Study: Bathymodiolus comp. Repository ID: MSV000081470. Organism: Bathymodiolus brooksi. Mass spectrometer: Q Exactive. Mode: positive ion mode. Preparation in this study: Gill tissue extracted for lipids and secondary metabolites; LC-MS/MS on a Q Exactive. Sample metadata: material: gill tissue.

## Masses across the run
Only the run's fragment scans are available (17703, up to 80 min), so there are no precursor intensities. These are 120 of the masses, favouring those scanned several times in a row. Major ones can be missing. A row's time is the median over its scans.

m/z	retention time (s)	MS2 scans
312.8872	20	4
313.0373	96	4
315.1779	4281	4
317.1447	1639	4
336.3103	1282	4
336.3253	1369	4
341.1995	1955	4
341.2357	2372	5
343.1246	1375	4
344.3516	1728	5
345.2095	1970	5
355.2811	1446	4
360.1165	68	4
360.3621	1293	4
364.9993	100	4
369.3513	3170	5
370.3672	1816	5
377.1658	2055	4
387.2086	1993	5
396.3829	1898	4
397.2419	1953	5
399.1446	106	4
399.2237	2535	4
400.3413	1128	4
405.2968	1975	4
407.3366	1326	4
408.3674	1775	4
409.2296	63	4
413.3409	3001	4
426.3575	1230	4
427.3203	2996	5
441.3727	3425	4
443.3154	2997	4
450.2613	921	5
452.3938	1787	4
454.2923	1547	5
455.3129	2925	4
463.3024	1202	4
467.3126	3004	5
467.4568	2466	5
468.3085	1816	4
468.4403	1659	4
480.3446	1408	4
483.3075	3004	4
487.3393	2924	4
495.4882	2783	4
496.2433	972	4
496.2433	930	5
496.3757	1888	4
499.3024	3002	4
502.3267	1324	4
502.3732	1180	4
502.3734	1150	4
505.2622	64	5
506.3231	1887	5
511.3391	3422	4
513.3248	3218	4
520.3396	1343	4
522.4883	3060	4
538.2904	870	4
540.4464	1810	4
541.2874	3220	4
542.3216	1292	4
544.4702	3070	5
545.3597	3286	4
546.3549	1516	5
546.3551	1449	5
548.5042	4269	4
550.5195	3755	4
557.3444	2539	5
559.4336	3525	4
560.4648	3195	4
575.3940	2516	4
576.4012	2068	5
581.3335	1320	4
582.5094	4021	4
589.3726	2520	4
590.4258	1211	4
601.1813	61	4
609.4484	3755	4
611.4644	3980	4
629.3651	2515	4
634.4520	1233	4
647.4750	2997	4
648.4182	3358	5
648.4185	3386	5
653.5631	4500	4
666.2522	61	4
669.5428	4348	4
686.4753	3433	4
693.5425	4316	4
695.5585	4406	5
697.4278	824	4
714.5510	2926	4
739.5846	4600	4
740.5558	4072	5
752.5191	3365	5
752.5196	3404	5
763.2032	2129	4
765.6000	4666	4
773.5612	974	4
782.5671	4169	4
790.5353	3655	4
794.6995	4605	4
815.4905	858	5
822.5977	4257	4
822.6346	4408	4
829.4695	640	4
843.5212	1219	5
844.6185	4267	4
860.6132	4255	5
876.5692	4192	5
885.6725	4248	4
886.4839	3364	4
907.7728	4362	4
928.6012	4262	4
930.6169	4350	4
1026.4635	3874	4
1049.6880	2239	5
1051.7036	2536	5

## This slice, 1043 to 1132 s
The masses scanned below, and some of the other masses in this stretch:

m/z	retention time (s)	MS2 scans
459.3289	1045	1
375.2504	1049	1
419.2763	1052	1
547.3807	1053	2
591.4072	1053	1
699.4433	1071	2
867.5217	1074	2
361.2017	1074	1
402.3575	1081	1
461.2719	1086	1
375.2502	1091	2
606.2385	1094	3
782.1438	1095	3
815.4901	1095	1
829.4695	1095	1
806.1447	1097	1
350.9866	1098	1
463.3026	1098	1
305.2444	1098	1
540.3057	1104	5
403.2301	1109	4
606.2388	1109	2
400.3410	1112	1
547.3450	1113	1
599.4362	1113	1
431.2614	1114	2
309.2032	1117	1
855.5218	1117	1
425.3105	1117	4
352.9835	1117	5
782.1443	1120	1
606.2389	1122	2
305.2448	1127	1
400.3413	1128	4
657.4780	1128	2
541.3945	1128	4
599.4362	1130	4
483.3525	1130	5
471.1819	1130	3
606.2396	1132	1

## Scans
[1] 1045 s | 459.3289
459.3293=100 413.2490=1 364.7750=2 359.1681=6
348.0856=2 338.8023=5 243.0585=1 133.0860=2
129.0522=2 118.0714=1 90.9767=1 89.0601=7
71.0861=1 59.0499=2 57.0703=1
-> Tentative composition C23H48NaO7+.

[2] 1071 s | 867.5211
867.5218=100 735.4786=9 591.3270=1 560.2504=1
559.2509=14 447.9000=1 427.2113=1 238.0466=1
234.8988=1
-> Tentative composition C48H76NaO12+. A better scan would help confirm this.
Peak formulas, by exact mass: m/z 867.5218 precursor | m/z 559.2509 C28H40NaO10+

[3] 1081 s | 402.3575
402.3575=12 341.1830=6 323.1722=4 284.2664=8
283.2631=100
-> [M]+ of C23H48NO4; a weak lead is 2-hexadecanoyloxyethyl-bis(2-hydroxyethyl)-methylazanium, CCCCCCCCCCCCCCCC(=O)OCC[N+](C)(CCO)CCO or something close to it.
Peak formulas, by exact mass: m/z 402.3575 precursor | m/z 283.2631 C18H35O2+

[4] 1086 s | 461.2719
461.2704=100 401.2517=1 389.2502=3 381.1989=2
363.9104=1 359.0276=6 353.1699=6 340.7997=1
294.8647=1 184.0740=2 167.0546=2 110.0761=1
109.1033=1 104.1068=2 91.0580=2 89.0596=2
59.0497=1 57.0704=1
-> Neutral losses: C2H4O2 to 401.2517. Small ions: 104.1068 C5H14NO+, 89.0596 C4H9O2+, 59.0497 C3H7O+, 57.0704 C4H9+. Often a marker: 104.1068 (choline), 89.0596 (polyethylene glycol unit); isomers are possible. No confident formula. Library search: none.

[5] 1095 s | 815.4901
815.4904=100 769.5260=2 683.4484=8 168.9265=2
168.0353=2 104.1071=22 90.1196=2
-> Neutral losses: C5H8O4 to 683.4484. Small ions: 104.1071 C5H14NO+. Often a marker: 104.1071 (choline); isomers are possible. No confident formula. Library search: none.

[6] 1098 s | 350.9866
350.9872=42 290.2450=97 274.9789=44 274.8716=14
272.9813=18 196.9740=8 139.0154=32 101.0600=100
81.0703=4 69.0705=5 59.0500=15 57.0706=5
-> Small ions: 101.0600 C5H9O2+, 69.0705 C5H9+. No confident formula. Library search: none.

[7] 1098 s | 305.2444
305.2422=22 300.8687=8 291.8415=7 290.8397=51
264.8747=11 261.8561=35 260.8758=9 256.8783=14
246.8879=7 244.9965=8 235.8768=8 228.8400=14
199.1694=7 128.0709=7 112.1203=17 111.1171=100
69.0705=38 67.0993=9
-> Small ions: 111.1171 C8H15+, 69.0705 C5H9+. No confident formula. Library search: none.

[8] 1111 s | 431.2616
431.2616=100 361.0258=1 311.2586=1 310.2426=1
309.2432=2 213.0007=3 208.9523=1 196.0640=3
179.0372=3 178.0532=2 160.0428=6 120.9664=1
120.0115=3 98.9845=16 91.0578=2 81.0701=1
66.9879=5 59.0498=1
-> Tentative composition C20H40NaO8+. Another ion of the same compound would help confirm this.

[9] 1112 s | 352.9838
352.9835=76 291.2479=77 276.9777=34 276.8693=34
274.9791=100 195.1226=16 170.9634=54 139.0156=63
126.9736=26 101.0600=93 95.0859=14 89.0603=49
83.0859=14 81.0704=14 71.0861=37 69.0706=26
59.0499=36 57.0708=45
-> Small ions: 101.0600 C5H9O2+, 95.0859 C7H11+, 89.0603 C4H9O2+, 83.0859 C6H11+, 81.0704 C6H9+, 71.0861 C5H11+, 69.0706 C5H9+. Often a marker: 89.0603 (polyethylene glycol unit); isomers are possible. No confident formula. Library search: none.

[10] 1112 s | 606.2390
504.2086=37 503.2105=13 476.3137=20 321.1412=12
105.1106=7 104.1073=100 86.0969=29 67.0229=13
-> Small ions: 104.1073 C5H14NO+, 86.0969 C5H12N+. Often a marker: 104.1073 (choline); isomers are possible. No confident formula. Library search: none.

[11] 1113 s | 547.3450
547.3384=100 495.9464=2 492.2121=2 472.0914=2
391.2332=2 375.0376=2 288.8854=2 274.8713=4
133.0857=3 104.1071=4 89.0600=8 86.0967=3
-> Small ions: 104.1071 C5H14NO+, 89.0600 C4H9O2+, 86.0967 C5H12N+. Often a marker: 104.1071 (choline), 89.0600 (polyethylene glycol unit), 86.0967 (leucine or isoleucine immonium); isomers are possible. No confident formula. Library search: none.

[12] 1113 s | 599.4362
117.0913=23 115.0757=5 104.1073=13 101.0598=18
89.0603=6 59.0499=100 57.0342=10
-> [M+H]+ of C30H62O11; a weak lead is CC(O)COC(C)COC(C)COC(C)COC(C)COCC(C)OCC(C)OCC(C)OCC(C)OCC(C)O or something close to it. Likely class: Organooxygen compounds.
Peak formulas, by exact mass: m/z 117.0913 C6H13O2+ | m/z 115.0757 C6H11O2+ | m/z 101.0598 C5H9O2+ | m/z 89.0603 C4H9O2+ | m/z 59.0499 C3H7O+ | m/z 57.0342 C3H5O+

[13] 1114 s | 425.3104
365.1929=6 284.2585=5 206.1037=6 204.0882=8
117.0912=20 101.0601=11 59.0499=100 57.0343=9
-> Likely PPG (7), CC(O)COC(C)COC(C)COC(C)COC(C)COC(C)COC(C)CO (C21H44O8, [M+H]+). Likely class: Organooxygen compounds.
Peak formulas, by exact mass: m/z 117.0912 C6H13O2+ | m/z 101.0601 C5H9O2+ | m/z 59.0499 C3H7O+ | m/z 57.0343 C3H5O+
Ranked candidates for C21H44O8 [M+H]+: PPG (7), CC(O)COC(C)COC(C)COC(C)COC(C)COC(C)COC(C)CO, p=0.71 | other, p=0.29

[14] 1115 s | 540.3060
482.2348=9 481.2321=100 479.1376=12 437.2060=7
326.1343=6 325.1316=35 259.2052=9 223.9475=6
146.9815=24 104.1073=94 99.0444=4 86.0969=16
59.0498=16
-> Tentatively the lipid LPC 18:3 (C26H48NO7P, [M+Na]+).
Peak formulas, by exact mass: m/z 481.2321 C23H39NaO7P+ | m/z 437.2060 C21H35NaO6P+ | m/z 146.9815 C2H5NaO4P+ | m/z 104.1073 C5H14NO+ | m/z 99.0444 C5H7O2+ | m/z 86.0969 C5H12N+ | m/z 59.0498 C3H7O+

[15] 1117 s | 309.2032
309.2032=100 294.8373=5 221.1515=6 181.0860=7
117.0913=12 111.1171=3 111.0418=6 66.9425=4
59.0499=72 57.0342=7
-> Tentatively 2,2,4-Trimethyl-1,3-pentadienol diisobutyrate, CC(C)C(=O)OCC(C)(C)C(OC(=O)C(C)C)C(C)C (C16H30O4, [M+Na]+).
Peak formulas, by exact mass: m/z 309.2032 precursor | m/z 221.1515 C12H22NaO2+ | m/z 117.0913 C6H13O2+ | m/z 111.1171 C8H15+ | m/z 111.0418 C4H8NaO2+ | m/z 59.0499 C3H7O+ | m/z 57.0342 C3H5O+
Ranked candidates for C16H30O4 [M+Na]+: 2,2,4-Trimethyl-1,3-pentadienol diisobutyrate, CC(C)C(=O)OCC(C)(C)C(OC(=O)C(C)C)C(C)C, p=0.52 | other, p=0.48

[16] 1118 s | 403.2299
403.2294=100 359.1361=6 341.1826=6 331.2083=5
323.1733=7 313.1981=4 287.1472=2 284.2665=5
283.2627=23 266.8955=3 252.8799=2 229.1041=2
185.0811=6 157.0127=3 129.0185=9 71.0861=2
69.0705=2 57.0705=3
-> Small ions: 129.0185 C5H5O4+, 71.0861 C5H11+, 69.0705 C5H9+, 57.0705 C4H9+. No confident formula. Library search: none.

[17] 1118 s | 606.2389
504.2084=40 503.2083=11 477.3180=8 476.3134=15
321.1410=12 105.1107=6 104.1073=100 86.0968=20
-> Small ions: 104.1073 C5H14NO+, 86.0968 C5H12N+. Often a marker: 104.1073 (choline); isomers are possible. No confident formula. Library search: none.

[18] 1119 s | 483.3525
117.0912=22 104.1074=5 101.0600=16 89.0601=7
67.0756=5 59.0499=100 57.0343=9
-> Tentatively PPG (8), CC(O)COC(C)COC(C)COC(C)COC(C)COC(C)COC(C)COC(C)CO (C24H50O9, [M+H]+). Likely class: Organooxygen compounds.
Peak formulas, by exact mass: m/z 117.0912 C6H13O2+ | m/z 101.0600 C5H9O2+ | m/z 89.0601 C4H9O2+ | m/z 59.0499 C3H7O+ | m/z 57.0343 C3H5O+
Ranked candidates for C24H50O9 [M+H]+: PPG (8), CC(O)COC(C)COC(C)COC(C)COC(C)COC(C)COC(C)COC(C)CO, p=0.57 | other, p=0.43

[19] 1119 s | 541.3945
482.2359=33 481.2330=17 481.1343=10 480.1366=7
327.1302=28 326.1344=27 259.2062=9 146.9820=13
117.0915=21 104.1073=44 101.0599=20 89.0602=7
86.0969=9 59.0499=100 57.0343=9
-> Tentatively PPG (9), CC(O)COC(C)COC(C)COC(C)COC(C)COC(C)COC(C)COC(C)COC(C)CO (C27H56O10, [M+H]+). Some main peaks are unassigned, so the spectrum may be mixed.

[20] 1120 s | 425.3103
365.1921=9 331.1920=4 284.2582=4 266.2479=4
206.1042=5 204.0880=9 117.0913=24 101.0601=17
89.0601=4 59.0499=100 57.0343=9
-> Likely PPG (7), CC(O)COC(C)COC(C)COC(C)COC(C)COC(C)COC(C)CO (C21H44O8, [M+H]+). Likely class: Organooxygen compounds.
Peak formulas, by exact mass: m/z 117.0913 C6H13O2+ | m/z 101.0601 C5H9O2+ | m/z 89.0601 C4H9O2+ (*COC(C)CO) | m/z 59.0499 C3H7O+ | m/z 57.0343 C3H5O+
Ranked candidates for C21H44O8 [M+H]+: PPG (7), CC(O)COC(C)COC(C)COC(C)COC(C)COC(C)COC(C)CO, p=0.71 | other, p=0.29

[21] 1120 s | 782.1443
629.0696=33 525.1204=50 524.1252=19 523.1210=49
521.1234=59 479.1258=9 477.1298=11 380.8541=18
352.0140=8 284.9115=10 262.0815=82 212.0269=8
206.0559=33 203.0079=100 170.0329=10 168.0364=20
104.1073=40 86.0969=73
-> Small ions: 104.1073 C5H14NO+, 86.0969 C5H12N+. Often a marker: 104.1073 (choline), 86.0969 (leucine or isoleucine immonium); isomers are possible. No confident formula. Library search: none.

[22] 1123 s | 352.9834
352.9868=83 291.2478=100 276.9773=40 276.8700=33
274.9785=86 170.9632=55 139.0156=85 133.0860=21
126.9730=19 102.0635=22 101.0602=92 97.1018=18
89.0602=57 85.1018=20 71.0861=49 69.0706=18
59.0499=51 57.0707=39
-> Small ions: 133.0860 C6H13O3+, 101.0602 C5H9O2+, 97.1018 C7H13+, 89.0602 C4H9O2+, 85.1018 C6H13+, 71.0861 C5H11+. Often a marker: 133.0860 (polyethylene glycol unit), 89.0602 (polyethylene glycol unit); isomers are possible. No confident formula. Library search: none.

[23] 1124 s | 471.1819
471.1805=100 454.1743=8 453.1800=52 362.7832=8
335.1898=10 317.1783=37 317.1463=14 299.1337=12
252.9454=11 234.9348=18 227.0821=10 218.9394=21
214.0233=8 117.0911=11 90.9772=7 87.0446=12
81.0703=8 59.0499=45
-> Small ions: 117.0911 C6H13O2+, 87.0446 C4H7O2+, 81.0703 C6H9+. No confident formula. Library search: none.

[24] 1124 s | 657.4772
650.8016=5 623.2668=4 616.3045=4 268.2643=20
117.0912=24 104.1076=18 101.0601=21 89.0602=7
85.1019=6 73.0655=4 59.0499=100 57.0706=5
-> Tentatively PPG (11), CC(O)COC(C)COC(C)COC(C)COC(C)COC(C)COC(C)COC(C)COC(C)COC(C)COC(C)CO (C33H68O12, [M+H]+). Likely class: Organooxygen compounds.
Peak formulas, by exact mass: m/z 117.0912 C6H13O2+ | m/z 101.0601 C5H9O2+ | m/z 89.0602 C4H9O2+ | m/z 85.1019 C6H13+ | m/z 73.0655 C4H9O+ | m/z 59.0499 C3H7O+ | m/z 57.0706 C4H9+
Ranked candidates for C33H68O12 [M+H]+: PPG (11), CC(O)COC(C)COC(C)COC(C)COC(C)COC(C)COC(C)COC(C)COC(C)COC(C)COC(C)CO, p=0.67 | other, p=0.33

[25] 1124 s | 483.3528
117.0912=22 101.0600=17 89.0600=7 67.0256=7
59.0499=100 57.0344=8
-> Tentatively PPG (8), CC(O)COC(C)COC(C)COC(C)COC(C)COC(C)COC(C)COC(C)CO (C24H50O9, [M+H]+). Likely class: Organooxygen compounds.
Peak formulas, by exact mass: m/z 117.0912 C6H13O2+ | m/z 101.0600 C5H9O2+ | m/z 89.0600 C4H9O2+ | m/z 59.0499 C3H7O+ | m/z 57.0344 C3H5O+
Ranked candidates for C24H50O9 [M+H]+: PPG (8), CC(O)COC(C)COC(C)COC(C)COC(C)COC(C)COC(C)COC(C)CO, p=0.57 | other, p=0.43

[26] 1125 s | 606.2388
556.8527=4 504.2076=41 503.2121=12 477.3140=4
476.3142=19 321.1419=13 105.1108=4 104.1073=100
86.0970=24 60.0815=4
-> Small ions: 104.1073 C5H14NO+, 86.0970 C5H12N+. Often a marker: 104.1073 (choline), 86.0970 (leucine or isoleucine immonium); isomers are possible. No confident formula. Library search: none.

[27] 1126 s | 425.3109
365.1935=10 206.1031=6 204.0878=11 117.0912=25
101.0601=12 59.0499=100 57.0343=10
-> Likely PPG (7), CC(O)COC(C)COC(C)COC(C)COC(C)COC(C)COC(C)CO (C21H44O8, [M+H]+). Likely class: Organooxygen compounds.
Peak formulas, by exact mass: m/z 117.0912 C6H13O2+ | m/z 101.0601 C5H9O2+ | m/z 59.0499 C3H7O+ | m/z 57.0343 C3H5O+
Ranked candidates for C21H44O8 [M+H]+: PPG (7), CC(O)COC(C)COC(C)COC(C)COC(C)COC(C)COC(C)CO, p=0.71 | other, p=0.29

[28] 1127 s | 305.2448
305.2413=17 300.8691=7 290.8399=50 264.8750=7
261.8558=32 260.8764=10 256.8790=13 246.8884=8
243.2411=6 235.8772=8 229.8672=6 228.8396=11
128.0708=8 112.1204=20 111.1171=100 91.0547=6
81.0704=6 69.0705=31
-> Small ions: 111.1171 C8H15+, 91.0547 C7H7+, 81.0704 C6H9+, 69.0705 C5H9+. No confident formula. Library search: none.

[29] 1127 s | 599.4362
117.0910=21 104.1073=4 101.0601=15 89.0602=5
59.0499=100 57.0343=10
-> [M+H]+ of C30H62O11; a weak lead is CC(O)COC(C)COC(C)COC(C)COC(C)COCC(C)OCC(C)OCC(C)OCC(C)OCC(C)O or something close to it. Likely class: Organooxygen compounds.
Peak formulas, by exact mass: m/z 117.0910 C6H13O2+ | m/z 101.0601 C5H9O2+ | m/z 89.0602 C4H9O2+ | m/z 59.0499 C3H7O+ | m/z 57.0343 C3H5O+

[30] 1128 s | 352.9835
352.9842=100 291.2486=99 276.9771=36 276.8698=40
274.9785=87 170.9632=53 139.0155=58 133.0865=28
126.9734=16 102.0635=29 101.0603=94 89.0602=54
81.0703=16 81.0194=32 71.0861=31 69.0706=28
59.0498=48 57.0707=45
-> Small ions: 133.0865 C6H13O3+, 101.0603 C5H9O2+, 89.0602 C4H9O2+, 81.0703 C6H9+, 71.0861 C5H11+, 69.0706 C5H9+, 59.0498 C3H7O+. Often a marker: 133.0865 (polyethylene glycol unit), 89.0602 (polyethylene glycol unit); isomers are possible. No confident formula. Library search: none.

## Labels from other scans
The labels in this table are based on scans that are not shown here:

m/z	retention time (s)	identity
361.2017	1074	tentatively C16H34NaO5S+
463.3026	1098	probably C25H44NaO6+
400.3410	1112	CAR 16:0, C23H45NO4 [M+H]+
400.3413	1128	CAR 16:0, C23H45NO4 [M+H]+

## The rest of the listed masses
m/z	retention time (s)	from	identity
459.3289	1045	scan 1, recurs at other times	tentatively C23H48NaO7+ (perhaps background, or a peak's tail)
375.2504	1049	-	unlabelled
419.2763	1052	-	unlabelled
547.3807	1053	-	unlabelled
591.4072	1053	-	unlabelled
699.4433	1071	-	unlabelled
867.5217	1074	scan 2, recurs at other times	tentatively C48H76NaO12+ (perhaps background, or a peak's tail)
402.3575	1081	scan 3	tentatively 2-hexadecanoyloxyethyl-bis(2-hydroxyethyl)-methylazanium or an isomer, C23H48NO4 [M]+, usually a lab contaminant
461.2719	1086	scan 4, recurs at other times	unlabelled (perhaps background, or a peak's tail)
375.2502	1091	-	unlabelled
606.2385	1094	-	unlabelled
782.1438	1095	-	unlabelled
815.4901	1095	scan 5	unlabelled
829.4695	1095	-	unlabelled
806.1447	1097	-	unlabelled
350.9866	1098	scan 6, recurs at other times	unlabelled (perhaps background, or a peak's tail)
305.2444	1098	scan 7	unlabelled
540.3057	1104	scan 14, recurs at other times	tentatively LPC 18:3, C26H48NO7P [M+Na]+ (perhaps background, or a peak's tail)
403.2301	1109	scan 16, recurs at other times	unlabelled (perhaps background, or a peak's tail)
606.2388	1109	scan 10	unlabelled
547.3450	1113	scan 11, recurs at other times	unlabelled (perhaps background, or a peak's tail)
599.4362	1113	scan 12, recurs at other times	tentatively CC(O)COC(C)COC(C)COC(C)COC(C)COCC(C)OCC(C)OCC(C)OCC(C)OCC(C)O or an isomer, C30H62O11 [M+H]+, usually a lab contaminant (perhaps background, or a peak's tail)
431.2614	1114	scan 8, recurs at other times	tentatively C20H40NaO8+ (perhaps background, or a peak's tail)
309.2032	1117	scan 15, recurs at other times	tentatively 2,2,4-Trimethyl-1,3-pentadienol diisobutyrate, C16H30O4 [M+Na]+, usually a lab contaminant (perhaps background, or a peak's tail)
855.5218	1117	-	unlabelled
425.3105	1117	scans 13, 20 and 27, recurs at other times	likely PPG (7), C21H44O8 [M+H]+, usually a lab contaminant (perhaps background, or a peak's tail)
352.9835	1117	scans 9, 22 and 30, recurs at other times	unlabelled (perhaps background, or a peak's tail)
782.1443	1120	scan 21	unlabelled
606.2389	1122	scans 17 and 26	unlabelled
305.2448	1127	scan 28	unlabelled
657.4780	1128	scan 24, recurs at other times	tentatively PPG (11), C33H68O12 [M+H]+, usually a lab contaminant (perhaps background, or a peak's tail)
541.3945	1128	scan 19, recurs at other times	tentatively PPG (9), C27H56O10 [M+H]+ (the spectrum may be mixed), usually a lab contaminant (perhaps background, or a peak's tail)
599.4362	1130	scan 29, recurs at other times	tentatively CC(O)COC(C)COC(C)COC(C)COC(C)COCC(C)OCC(C)OCC(C)OCC(C)OCC(C)O or an isomer, C30H62O11 [M+H]+, usually a lab contaminant (perhaps background, or a peak's tail)
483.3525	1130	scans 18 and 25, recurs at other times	tentatively PPG (8), C24H50O9 [M+H]+, usually a lab contaminant (perhaps background, or a peak's tail)
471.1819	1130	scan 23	unlabelled
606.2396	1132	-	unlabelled